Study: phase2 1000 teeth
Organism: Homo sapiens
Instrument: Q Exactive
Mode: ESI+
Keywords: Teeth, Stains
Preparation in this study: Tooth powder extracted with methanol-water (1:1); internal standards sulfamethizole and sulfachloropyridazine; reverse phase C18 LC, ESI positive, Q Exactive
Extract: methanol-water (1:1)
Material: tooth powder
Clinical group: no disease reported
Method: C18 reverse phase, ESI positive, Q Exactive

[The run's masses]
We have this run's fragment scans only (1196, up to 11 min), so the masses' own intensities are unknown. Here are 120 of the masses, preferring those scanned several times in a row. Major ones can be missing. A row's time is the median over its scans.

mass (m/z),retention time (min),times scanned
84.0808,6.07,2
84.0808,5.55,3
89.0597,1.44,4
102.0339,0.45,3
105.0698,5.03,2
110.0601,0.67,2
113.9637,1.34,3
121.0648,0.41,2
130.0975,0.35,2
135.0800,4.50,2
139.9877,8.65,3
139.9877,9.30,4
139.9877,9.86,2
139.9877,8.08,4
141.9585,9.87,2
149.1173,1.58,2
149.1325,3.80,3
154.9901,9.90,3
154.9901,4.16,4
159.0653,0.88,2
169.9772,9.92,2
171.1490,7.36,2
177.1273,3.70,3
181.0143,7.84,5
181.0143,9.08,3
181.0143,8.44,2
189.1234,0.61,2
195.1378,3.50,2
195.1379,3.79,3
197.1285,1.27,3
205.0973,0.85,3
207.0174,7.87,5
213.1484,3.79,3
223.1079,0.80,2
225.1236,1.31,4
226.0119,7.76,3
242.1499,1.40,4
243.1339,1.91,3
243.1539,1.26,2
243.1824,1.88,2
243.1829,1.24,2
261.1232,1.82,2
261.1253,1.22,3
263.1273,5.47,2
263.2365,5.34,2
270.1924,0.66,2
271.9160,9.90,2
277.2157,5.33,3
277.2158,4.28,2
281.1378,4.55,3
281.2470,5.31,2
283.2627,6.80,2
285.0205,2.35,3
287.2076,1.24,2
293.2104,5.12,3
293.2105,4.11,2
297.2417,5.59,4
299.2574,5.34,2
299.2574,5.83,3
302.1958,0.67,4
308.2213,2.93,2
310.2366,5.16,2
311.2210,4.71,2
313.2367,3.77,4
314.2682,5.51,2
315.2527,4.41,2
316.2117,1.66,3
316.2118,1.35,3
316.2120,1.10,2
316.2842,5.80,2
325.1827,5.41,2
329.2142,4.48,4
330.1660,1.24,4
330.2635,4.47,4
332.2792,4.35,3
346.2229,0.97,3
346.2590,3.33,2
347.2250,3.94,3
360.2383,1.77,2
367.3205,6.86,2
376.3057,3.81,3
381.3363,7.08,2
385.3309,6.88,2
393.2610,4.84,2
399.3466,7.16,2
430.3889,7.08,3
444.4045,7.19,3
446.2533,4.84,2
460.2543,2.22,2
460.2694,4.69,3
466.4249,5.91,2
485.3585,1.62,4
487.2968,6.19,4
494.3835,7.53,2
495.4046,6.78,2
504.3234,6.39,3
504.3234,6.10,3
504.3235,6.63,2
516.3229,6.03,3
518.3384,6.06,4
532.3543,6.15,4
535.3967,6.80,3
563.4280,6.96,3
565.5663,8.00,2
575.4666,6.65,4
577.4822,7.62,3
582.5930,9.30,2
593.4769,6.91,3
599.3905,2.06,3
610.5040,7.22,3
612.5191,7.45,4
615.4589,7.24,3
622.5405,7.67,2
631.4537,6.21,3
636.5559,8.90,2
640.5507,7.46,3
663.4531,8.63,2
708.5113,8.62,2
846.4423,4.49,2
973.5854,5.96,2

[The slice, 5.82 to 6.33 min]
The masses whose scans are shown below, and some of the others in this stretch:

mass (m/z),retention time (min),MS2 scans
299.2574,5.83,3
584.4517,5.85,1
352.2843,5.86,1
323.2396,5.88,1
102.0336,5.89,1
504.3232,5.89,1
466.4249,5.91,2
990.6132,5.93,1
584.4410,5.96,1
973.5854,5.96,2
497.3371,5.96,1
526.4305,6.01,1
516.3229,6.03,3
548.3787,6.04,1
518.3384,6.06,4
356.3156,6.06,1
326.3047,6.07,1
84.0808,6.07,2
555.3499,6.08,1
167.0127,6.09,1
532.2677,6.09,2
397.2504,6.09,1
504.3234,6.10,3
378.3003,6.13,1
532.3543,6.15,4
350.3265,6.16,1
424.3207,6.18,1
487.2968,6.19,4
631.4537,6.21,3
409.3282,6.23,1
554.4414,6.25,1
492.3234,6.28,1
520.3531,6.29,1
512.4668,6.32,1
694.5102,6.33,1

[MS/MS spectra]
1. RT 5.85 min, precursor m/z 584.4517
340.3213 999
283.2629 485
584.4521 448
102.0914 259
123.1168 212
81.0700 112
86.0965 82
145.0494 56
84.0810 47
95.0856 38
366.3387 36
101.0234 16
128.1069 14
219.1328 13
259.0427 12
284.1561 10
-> Ion C33H62NO7+, likely [M+H]+ of C33H61NO7; structure open. Estimated probability 0.92. Likely class: Fatty Acyls.
Peak formulas, by exact mass:
- 81.0700 = C6H9+
- 84.0810 = C5H10N+
- 86.0965 = C5H12N+
- 102.0914 = C5H12NO+
- 123.1168 = C9H15+
- 145.0494 = C6H9O4+
- 283.2629 = C18H35O2+
- 340.3213 = C21H42NO2+
- 584.4521 = precursor
Chance of each structure for C33H61NO7 [M+H]+:
- CCCCCCCCCCCCCCCC(=O)OCCN1C(C)(C)CC(OC(=O)CCC(=O)OCCO)CC1(C)C (in silico) (0.19)
- other (0.81)

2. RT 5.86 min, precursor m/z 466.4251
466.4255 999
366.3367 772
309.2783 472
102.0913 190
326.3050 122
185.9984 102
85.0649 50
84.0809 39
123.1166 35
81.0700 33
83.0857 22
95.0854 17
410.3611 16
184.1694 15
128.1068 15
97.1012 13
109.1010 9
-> Ion C29H56NO3+, likely [M+H]+ of C29H55NO3; structure open. Estimated probability 0.97. Likely class: Fatty Acyls.
Peak formulas, by exact mass:
- 81.0700 = C6H9+
- 84.0809 = C5H10N+
- 85.0649 = C5H9O+
- 102.0913 = C5H12NO+
- 123.1166 = C9H15+
- 309.2783 = C20H37O2+
- 326.3050 = C20H40NO2+
- 366.3367 = C23H44NO2+
- 466.4255 = precursor
Chance of each structure for C29H55NO3 [M+H]+:
- CCCCCCCCC=CCCCCCCCC(=O)OCCN1C(C)(C)CC(O)CC1(C)C (in silico) (0.17)
- other (0.83)

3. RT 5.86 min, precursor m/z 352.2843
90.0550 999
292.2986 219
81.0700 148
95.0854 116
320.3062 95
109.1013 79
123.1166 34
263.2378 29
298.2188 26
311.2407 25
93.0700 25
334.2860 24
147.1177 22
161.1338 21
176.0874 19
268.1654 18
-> Composition C21H38NO3+; not identified further. Estimated probability 1.00.
Peak formulas, by exact mass:
- 81.0700 = C6H9+
- 90.0550 = C3H8NO2+
- 95.0854 = C7H11+
- 109.1013 = C8H13+

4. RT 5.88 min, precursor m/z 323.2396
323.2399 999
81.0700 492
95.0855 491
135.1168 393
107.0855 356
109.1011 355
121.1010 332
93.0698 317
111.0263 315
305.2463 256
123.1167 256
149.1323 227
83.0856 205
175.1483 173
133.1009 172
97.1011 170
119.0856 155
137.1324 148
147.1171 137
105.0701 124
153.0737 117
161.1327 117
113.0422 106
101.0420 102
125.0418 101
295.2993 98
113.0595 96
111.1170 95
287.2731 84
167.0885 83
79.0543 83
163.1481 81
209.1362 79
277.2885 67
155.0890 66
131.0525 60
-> Formula C20H34OS ([M+H]+), rings plus double bonds: 4. No structure assigned.
Peak formulas, by exact mass:
- 79.0543 = C6H7+
- 81.0700 = C6H9+
- 83.0856 = C6H11+
- 93.0698 = C7H9+
- 95.0855 = C7H11+
- 97.1011 = C7H13+
- 101.0420 = C5H9S+
- 105.0701 = C8H9+
- 107.0855 = C8H11+
- 109.1011 = C8H13+
- 111.0263 = C6H7S+
- 111.1170 = C8H15+
- 113.0422 = C6H9S+
- 119.0856 = C9H11+
- 121.1010 = C9H13+
- 123.1167 = C9H15+
- 125.0418 = C7H9S+
- 131.0525 = C6H11OS+
- 133.1009 = C10H13+
- 135.1168 = C10H15+
- 137.1324 = C10H17+
- 147.1171 = C11H15+
- 149.1323 = C11H17+
- 153.0737 = C9H13S+
- 155.0890 = C9H15S+
- 161.1327 = C12H17+
- 163.1481 = C12H19+
- 167.0885 = C10H15S+
- 175.1483 = C13H19+
- 209.1362 = C13H21S+
- 323.2399 = precursor

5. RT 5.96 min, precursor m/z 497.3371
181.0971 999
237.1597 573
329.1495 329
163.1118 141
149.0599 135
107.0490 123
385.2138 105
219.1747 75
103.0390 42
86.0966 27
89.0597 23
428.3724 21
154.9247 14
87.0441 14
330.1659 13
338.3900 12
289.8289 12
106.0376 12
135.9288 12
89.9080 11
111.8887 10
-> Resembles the [M+H]+ spectrum of Antioxidant 1024 (CC(C)(C)c1cc(CCC(=O)NNC(=O)CCc2cc(C(C)(C)C)c(O)c(C(C)(C)C)c2)cc(C(C)(C)C)c1O, m/z 553.4000); the precursor differs by -C4H8. Likely C30H44N2O4, observed as [M+H]+. The link is tentative.
Peak formulas, by exact mass:
- 107.0490 = C7H7O+
- 149.0599 = C9H9O2+
- 163.1118 = C11H15O+
- 181.0971 = C9H13N2O2+
- 219.1747 = C15H23O+
- 237.1597 = C13H21N2O2+
- 329.1495 = C18H21N2O4+
- 385.2138 = C22H29N2O4+

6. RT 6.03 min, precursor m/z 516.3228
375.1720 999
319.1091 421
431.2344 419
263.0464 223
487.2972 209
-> Ion formula probably C32H42N3O3+. A better scan would help confirm this. Estimated probability 0.64.
Peak formulas, by exact mass:
- 319.1091 = C19H15N2O3+
- 375.1720 = C23H23N2O3+
- 431.2344 = C27H31N2O3+
- 487.2972 = C31H39N2O3+

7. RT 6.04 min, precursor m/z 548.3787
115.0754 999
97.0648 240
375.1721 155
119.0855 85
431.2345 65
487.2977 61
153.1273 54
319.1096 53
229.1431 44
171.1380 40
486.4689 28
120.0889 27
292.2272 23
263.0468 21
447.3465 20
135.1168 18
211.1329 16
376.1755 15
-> Ion formula probably C28H54NO9+. Estimated probability 0.75.
Peak formulas, by exact mass:
- 97.0648 = C6H9O+
- 115.0754 = C6H11O2+
- 119.0855 = C9H11+
- 153.1273 = C10H17O+
- 171.1380 = C10H19O2+
- 229.1431 = C12H21O4+
Chance of each structure for C28H50O9 [M+NH4]+:
- CCCCOC(=O)CCCCCOC(=O)CCCCCOC(=O)CCCCCOC(=O)CCCCCO (0.13)
- CCC1OC(=O)C(C)C(OC2CC(C)OC(C)O2)C(C)CC(C)(OC)CC(C)C(=O)C(C)C(O)C1(C)O (0.04)
- other (0.83)

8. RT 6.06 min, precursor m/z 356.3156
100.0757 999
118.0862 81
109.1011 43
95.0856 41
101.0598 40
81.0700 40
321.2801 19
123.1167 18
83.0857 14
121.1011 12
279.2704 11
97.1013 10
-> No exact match. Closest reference: a known compound, CCCCCCCCCCCCC(=O)NC(C(=O)O)C(C)C ([M+H]+ 314.2690), shifted by +42.0470 (+C3H6). Ion C21H42NO3+, neutral C21H41NO3. Probably C3H6 more (longer chain); the site is not known.
Peak formulas, by exact mass:
- 81.0700 = C6H9+
- 95.0856 = C7H11+
- 97.1013 = C7H13+
- 100.0757 = C5H10NO+
- 101.0598 = C5H9O2+
- 109.1011 = C8H13+
- 118.0862 = C5H12NO2+
- 123.1167 = C9H15+

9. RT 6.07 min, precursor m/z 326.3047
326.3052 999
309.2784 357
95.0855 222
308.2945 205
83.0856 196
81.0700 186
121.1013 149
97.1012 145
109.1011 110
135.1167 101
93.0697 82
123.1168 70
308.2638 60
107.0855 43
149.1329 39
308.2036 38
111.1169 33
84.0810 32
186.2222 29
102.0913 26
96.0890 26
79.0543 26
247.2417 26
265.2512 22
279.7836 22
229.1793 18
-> A weak lead: NAE 18:1, C20H39NO2, [M+H]+. Estimated probability 0.52.
Peak formulas, by exact mass:
- 79.0543 = C6H7+
- 81.0700 = C6H9+
- 83.0856 = C6H11+
- 84.0810 = C5H10N+
- 93.0697 = C7H9+
- 95.0855 = C7H11+
- 97.1012 = C7H13+
- 102.0913 = C5H12NO+
- 107.0855 = C8H11+
- 109.1011 = C8H13+
- 111.1169 = C8H15+
- 121.1013 = C9H13+
- 123.1168 = C9H15+
- 135.1167 = C10H15+
- 149.1329 = C11H17+
- 186.2222 = C12H28N+
- 247.2417 = C18H31+
- 308.2945 = C20H38NO+
- 309.2784 = C20H37O2+
- 326.3052 = precursor

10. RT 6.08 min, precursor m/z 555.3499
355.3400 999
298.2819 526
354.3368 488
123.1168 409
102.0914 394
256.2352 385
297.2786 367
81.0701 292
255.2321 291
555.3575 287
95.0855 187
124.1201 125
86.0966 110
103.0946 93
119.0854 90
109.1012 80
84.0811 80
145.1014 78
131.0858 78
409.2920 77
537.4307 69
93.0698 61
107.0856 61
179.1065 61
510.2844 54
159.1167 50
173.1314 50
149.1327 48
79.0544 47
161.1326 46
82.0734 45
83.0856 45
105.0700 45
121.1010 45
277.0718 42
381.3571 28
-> By mass alone: 159.1167 C12H15+, 145.1014 C11H13+, 131.0858 C10H11+, 123.1168 C9H15+, 119.0854 C9H11+, 109.1012 C8H13+, 107.0856 C8H11+, 102.0914 C5H12NO+, 95.0855 C7H11+, 93.0698 C7H9+, 86.0966 C5H12N+, 84.0811 C5H10N+, 81.0701 C6H9+.

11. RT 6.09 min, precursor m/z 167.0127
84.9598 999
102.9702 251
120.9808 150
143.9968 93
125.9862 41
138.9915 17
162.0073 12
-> Likely inorganic or metal-containing ion. Estimated probability 0.80.

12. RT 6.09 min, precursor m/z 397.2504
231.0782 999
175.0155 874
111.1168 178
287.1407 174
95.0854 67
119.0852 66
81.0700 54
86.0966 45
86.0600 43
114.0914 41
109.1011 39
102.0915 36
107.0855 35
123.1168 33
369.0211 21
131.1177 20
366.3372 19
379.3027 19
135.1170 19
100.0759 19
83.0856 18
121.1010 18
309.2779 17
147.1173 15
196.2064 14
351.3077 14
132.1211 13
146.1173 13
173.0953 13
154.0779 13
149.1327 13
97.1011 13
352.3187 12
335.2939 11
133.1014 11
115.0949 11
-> Ion formula probably C24H38KO2+. Another ion of the same compound would help confirm this. Estimated probability 0.68.
Peak formulas, by exact mass:
- 81.0700 = C6H9+
- 95.0854 = C7H11+
- 111.1168 = C8H15+
- 119.0852 = C9H11+
- 175.0155 = C8H8KO2+
- 231.0782 = C12H16KO2+
- 287.1407 = C16H24KO2+

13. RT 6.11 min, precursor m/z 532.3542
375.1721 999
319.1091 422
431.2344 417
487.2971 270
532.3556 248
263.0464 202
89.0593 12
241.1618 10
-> Mass differences fit C2H7N to 487.2971. Formula candidates: C31H51NO4P+, score 0.42.

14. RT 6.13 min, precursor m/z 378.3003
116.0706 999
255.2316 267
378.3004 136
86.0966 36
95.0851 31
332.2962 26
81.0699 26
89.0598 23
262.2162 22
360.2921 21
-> Composition C23H40NO3+; not identified further. Estimated probability 0.99. Likely class: Carboxylic acids and derivatives.
Peak formulas, by exact mass:
- 116.0706 = C5H10NO2+
- 255.2316 = C16H31O2+
- 378.3004 = precursor

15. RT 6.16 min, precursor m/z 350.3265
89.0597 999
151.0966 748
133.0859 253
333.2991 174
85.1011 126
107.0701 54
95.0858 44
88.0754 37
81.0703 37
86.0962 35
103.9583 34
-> [M+NH4]+ of C19H40O4; a weak lead is 2-[2-(2-tridecoxyethoxy)ethoxy]ethanol, CCCCCCCCCCCCCOCCOCCOCCO or something close to it. Estimated probability 0.58. Likely class: Organooxygen compounds.
Peak formulas, by exact mass:
- 85.1011 = C6H13+
- 95.0858 = C7H11+
- 107.0701 = C4H11O3+
- 151.0966 = C6H15O4+
- 333.2991 = C19H41O4+

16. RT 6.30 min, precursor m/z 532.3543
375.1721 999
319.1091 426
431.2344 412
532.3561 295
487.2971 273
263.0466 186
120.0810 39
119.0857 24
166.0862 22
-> Mass differences fit C2H7N to 487.2971. Formula candidates: C31H51NO4P+, score 0.41.

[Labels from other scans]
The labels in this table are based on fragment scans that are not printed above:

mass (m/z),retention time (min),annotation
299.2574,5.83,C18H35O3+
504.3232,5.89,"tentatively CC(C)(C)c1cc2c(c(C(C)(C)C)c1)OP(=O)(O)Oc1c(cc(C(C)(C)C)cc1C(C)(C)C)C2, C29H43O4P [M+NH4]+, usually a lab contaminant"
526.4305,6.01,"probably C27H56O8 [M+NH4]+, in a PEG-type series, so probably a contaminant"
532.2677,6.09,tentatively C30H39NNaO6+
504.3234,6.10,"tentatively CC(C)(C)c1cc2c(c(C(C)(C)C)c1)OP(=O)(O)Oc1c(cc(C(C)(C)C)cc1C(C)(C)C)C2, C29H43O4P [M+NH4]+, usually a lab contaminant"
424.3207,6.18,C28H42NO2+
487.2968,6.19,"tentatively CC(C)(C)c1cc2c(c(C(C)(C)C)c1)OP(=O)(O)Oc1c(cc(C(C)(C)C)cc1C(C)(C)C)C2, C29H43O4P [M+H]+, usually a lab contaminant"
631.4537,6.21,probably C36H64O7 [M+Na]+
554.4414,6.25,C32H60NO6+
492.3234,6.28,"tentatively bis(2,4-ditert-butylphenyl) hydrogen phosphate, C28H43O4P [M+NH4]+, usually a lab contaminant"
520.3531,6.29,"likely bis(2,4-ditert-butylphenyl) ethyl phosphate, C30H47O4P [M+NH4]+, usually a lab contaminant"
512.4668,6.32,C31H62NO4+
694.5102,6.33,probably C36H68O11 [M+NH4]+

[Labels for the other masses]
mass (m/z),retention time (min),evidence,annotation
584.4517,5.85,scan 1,probably C33H61NO7 [M+H]+
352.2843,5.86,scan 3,C21H38NO3+
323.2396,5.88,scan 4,probably C20H34OS [M+H]+
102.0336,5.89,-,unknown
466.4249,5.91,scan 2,probably C29H55NO3 [M+H]+
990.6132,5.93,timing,"probably [2M+NH4]+ of the molecule that gives 504.3232 (C29H43O4P), usually a lab contaminant"
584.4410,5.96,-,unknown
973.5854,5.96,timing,"probably [2M+H]+ of the molecule that gives 504.3232 (C29H43O4P), usually a lab contaminant"
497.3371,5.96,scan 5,probably C30H44N2O4 [M+H]+
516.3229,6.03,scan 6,tentatively C32H42N3O3+
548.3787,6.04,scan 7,tentatively C28H54NO9+
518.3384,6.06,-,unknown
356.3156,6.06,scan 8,probably C21H41NO3 [M+H]+
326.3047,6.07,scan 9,"tentatively NAE 18:1, C20H39NO2 [M+H]+"
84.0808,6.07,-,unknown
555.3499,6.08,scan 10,unknown
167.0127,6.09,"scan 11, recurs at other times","probably an inorganic or metal-containing ion (perhaps background, or a peak's tail)"
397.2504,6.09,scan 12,tentatively C24H38KO2+
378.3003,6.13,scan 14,C23H40NO3+
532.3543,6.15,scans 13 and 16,unknown
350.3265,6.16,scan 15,"tentatively 2-[2-(2-tridecoxyethoxy)ethoxy]ethanol or an isomer, C19H40O4 [M+NH4]+, usually a lab contaminant"
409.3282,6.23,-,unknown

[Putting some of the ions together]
- At 5.89 min, 3 masses probably come from one molecule, tentatively CC(C)(C)c1cc2c(c(C(C)(C)C)c1)OP(=O)(O)Oc1c(cc(C(C)(C)C)cc1C(C)(C)C)C2 (C29H43O4P), usually a lab contaminant: 504.3232 [M+NH4]+, 973.5854 [2M+H]+ and 990.6132 [2M+NH4]+.